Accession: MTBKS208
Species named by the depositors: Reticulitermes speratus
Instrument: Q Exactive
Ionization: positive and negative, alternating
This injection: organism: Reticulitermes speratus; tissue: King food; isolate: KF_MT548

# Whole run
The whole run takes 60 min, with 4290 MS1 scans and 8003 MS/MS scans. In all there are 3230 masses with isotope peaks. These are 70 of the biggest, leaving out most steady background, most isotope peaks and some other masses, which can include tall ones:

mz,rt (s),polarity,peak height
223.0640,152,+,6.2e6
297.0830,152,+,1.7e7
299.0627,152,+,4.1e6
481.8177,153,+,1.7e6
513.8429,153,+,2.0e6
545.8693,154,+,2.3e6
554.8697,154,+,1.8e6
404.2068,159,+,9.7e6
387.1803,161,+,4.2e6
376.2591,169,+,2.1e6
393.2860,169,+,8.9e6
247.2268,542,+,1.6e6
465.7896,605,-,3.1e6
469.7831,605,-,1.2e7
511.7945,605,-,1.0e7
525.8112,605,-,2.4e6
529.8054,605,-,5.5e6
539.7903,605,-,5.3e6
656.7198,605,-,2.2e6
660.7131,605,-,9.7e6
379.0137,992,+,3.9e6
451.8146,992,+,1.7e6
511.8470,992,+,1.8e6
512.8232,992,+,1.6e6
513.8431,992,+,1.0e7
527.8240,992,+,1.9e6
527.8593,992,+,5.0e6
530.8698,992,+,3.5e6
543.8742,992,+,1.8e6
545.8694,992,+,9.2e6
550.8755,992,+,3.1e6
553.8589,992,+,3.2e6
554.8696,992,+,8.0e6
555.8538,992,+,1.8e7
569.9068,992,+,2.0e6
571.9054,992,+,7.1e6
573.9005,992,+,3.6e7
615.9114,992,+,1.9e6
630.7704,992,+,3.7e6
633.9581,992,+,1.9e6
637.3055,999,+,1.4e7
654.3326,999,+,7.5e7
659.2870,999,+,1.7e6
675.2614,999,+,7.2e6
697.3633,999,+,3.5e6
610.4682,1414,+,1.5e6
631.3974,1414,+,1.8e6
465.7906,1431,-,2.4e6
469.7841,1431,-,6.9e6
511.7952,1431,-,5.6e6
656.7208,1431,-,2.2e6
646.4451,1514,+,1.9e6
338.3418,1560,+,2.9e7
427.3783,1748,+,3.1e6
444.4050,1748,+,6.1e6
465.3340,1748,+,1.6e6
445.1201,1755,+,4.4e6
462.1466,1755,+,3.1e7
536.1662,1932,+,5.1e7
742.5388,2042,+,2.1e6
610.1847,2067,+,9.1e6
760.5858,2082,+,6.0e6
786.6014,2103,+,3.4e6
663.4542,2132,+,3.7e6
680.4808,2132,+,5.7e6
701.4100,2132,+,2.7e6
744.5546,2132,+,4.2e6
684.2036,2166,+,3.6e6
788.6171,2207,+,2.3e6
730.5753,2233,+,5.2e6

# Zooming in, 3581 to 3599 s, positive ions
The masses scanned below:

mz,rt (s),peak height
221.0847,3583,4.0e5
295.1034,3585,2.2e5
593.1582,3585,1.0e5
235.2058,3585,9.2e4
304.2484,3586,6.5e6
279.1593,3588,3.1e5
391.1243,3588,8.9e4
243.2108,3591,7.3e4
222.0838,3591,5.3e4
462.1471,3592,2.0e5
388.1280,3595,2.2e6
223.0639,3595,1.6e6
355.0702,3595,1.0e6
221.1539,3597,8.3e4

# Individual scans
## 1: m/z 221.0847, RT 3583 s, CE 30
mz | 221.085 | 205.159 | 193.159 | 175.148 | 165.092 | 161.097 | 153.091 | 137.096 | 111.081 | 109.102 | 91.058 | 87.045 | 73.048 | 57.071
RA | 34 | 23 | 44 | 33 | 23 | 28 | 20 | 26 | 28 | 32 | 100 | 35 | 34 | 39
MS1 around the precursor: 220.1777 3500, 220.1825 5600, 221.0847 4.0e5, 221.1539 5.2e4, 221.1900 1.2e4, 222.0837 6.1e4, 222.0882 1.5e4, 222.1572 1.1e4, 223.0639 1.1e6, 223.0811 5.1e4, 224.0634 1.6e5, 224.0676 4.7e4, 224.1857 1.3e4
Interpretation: Not annotated.

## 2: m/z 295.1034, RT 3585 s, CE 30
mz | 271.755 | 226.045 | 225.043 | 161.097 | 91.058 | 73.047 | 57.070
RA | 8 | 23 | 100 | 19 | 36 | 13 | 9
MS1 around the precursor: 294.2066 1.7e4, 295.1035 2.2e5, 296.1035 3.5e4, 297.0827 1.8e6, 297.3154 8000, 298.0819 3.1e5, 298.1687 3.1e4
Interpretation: Reads as siloxane background ion. Estimated probability 0.95.

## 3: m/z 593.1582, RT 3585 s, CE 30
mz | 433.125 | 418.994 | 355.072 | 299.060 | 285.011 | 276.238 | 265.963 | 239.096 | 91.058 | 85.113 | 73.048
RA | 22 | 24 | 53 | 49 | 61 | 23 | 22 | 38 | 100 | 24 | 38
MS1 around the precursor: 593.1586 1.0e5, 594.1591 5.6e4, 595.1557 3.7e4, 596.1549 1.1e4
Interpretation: Reads as siloxane background ion. Estimated probability 0.95.

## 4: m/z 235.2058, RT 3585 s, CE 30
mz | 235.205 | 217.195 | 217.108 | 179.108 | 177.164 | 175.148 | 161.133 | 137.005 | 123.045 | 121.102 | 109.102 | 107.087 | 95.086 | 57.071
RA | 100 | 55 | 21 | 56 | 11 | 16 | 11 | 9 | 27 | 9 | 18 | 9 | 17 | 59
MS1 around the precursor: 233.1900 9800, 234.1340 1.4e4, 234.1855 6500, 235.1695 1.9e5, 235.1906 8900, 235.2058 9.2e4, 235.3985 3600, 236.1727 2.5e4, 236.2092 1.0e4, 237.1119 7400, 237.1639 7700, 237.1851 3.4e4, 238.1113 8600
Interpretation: Ion formula probably C16H27O+. The call may need more than this one scan. Estimated probability 0.84. The spectrum may be mixed.
Peak assignments: 235.205 C16H27O+ (precursor); 217.195 C16H25+ (H2O lost); 177.164 C13H21+ (C3H6O lost); 175.148 C13H19+ (C3H8O lost); 161.133 C12H17+ (C4H10O lost); 121.102 C9H13+; 109.102 C8H13+; 95.086 C7H11+; 57.071 C4H9+

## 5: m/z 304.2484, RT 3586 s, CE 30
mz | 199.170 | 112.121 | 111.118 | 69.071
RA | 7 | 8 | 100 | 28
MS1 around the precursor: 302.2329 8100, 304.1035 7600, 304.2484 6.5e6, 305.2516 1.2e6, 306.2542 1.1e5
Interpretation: [M+NH4]+ of C16H30O4, probably 2,2,4-Trimethyl-1,3-pentadienol diisobutyrate, CC(C)C(=O)OCC(C)(C)C(OC(=O)C(C)C)C(C)C. Estimated probability 0.87.
Chance of each structure for C16H30O4 [M+NH4]+: 0.87 2,2,4-Trimethyl-1,3-pentadienol diisobutyrate, CC(C)C(=O)OCC(C)(C)C(OC(=O)C(C)C)C(C)C; 0.04 (3-butanoyloxy-2,2,4-trimethylpentyl) butanoate, CCCC(=O)OCC(C)(C)C(OC(=O)CCC)C(C)C; 0.09 other
Peak assignments: 199.170 C12H23O2+; 111.118 C8H15+; 69.071 C5H9+

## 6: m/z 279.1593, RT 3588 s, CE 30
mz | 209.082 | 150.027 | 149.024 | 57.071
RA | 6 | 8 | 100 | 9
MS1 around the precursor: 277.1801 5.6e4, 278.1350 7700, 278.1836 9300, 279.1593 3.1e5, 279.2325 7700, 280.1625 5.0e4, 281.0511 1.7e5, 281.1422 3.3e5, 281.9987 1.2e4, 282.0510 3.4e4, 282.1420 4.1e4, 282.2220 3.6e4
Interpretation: Tentatively Dibutyl phthalate, CCCCOC(=O)c1ccccc1C(=O)OCCCC or a related isomer (C16H22O4, [M+H]+). Estimated probability 0.55.
Peak assignments: 209.082 C11H13O4+ (C5H10 lost); 149.024 C8H5O3+; 57.071 C4H9+

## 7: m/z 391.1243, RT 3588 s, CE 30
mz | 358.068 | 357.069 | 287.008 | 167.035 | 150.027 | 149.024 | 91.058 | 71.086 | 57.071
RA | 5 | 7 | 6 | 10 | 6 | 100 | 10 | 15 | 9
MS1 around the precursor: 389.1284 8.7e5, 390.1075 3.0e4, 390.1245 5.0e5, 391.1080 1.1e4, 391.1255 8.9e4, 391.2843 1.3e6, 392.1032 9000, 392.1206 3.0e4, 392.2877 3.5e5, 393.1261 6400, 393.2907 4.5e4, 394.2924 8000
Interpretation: Formula candidates: C16H23O11+ 0.11. The spectrum may be mixed.

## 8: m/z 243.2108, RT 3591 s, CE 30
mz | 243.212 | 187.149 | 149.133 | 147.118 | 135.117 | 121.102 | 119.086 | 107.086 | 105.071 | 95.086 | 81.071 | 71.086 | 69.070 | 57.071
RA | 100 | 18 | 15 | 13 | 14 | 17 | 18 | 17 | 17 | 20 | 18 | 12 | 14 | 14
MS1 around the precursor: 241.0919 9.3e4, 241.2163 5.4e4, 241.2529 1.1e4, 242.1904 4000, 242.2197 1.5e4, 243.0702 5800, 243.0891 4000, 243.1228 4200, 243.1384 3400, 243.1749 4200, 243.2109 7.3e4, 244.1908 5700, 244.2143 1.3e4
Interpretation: Ion formula C18H27+; adduct and structure open. Estimated probability 0.96.
Peak assignments: 243.212 C18H27+ (precursor); 187.149 C14H19+ (C4H8 lost); 149.133 C11H17+ (C7H10 lost); 147.118 C11H15+ (C7H12 lost); 135.117 C10H15+; 121.102 C9H13+; 119.086 C9H11+; 107.086 C8H11+; 105.071 C8H9+; 95.086 C7H11+; 81.071 C6H9+; 71.086 C5H11+; 69.070 C5H9+; 57.071 C4H9+

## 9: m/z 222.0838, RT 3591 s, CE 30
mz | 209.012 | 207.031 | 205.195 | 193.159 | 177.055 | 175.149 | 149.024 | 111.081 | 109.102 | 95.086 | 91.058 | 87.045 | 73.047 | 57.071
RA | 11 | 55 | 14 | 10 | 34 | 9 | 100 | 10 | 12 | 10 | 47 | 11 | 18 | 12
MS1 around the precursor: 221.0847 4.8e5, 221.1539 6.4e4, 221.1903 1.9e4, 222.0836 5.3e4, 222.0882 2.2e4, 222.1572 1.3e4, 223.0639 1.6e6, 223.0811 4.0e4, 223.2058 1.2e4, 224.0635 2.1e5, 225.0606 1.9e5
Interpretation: Unknown.

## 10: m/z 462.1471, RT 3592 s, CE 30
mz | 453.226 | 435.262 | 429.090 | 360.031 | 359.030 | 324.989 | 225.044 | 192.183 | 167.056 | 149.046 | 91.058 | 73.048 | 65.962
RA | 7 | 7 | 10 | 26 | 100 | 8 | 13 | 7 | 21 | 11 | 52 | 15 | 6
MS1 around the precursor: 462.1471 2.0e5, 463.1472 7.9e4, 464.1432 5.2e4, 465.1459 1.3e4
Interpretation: Reads as siloxane background ion. Estimated probability 0.95.

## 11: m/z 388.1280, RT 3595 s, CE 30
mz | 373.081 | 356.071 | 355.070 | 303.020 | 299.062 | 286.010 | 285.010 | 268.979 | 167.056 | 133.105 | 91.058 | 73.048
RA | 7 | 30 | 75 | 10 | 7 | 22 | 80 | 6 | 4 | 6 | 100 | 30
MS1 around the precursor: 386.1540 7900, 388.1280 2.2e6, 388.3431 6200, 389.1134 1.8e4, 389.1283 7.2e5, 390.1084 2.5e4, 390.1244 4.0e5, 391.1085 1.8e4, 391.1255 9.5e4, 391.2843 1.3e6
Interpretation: Reads as siloxane background ion. Estimated probability 0.95.

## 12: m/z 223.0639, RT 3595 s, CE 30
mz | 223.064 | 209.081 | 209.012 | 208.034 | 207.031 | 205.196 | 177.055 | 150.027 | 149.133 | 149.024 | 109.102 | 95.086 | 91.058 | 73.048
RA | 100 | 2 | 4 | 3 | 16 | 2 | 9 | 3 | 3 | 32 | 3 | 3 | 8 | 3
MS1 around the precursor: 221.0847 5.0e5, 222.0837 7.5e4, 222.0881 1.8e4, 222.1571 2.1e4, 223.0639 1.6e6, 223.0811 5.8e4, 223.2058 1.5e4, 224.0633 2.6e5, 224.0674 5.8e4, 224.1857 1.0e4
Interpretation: No annotation.

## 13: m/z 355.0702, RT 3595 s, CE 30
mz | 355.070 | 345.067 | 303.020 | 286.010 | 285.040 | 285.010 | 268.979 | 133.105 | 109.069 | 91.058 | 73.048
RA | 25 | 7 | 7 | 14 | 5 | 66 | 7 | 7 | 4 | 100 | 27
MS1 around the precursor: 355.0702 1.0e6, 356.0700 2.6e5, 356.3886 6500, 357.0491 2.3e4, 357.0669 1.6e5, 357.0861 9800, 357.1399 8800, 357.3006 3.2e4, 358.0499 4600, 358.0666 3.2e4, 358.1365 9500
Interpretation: Reads as siloxane background ion. Estimated probability 0.95.

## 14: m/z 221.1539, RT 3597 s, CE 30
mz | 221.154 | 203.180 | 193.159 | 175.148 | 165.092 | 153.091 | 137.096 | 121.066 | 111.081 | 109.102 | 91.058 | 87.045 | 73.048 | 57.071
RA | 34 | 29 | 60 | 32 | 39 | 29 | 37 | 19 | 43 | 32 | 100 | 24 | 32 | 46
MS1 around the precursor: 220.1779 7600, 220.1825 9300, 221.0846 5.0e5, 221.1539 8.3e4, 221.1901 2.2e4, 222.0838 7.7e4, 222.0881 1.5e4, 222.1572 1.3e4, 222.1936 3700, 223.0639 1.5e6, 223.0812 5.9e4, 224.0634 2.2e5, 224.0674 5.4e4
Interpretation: Ion formula C14H21O2+; adduct and structure open. Estimated probability 1.00. The spectrum may be mixed.
Peak assignments: 221.154 C14H21O2+ (precursor); 193.159 C13H21O+ (CO lost); 175.148 C13H19+ (CH2O2 lost); 165.092 C10H13O2+ (C4H8 lost); 153.091 C9H13O2+ (C5H8 lost); 137.096 C9H13O+ (C5H8O lost); 121.066 C8H9O+; 111.081 C7H11O+; 109.102 C8H13+; 87.045 C4H7O2+; 57.071 C4H9+

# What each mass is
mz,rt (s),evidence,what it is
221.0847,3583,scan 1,not assigned
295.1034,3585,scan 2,probably a siloxane background ion
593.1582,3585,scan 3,probably a siloxane background ion
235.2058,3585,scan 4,tentatively C16H27O+ (the spectrum may be mixed)
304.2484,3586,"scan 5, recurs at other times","likely 2,2,4-Trimethyl-1,3-pentadienol diisobutyrate, C16H30O4 [M+NH4]+, usually a lab contaminant (perhaps background, or a peak's tail)"
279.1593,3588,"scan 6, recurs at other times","tentatively Dibutyl phthalate or an isomer, C16H22O4 [M+H]+, usually a lab contaminant (perhaps background, or a peak's tail)"
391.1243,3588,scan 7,not assigned
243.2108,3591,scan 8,C18H27+
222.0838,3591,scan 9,not assigned
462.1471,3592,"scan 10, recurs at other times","probably a siloxane background ion (perhaps background, or a peak's tail)"
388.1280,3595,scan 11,probably a siloxane background ion
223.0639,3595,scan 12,not assigned
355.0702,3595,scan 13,probably a siloxane background ion
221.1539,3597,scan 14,C14H21O2+ (the spectrum may be mixed)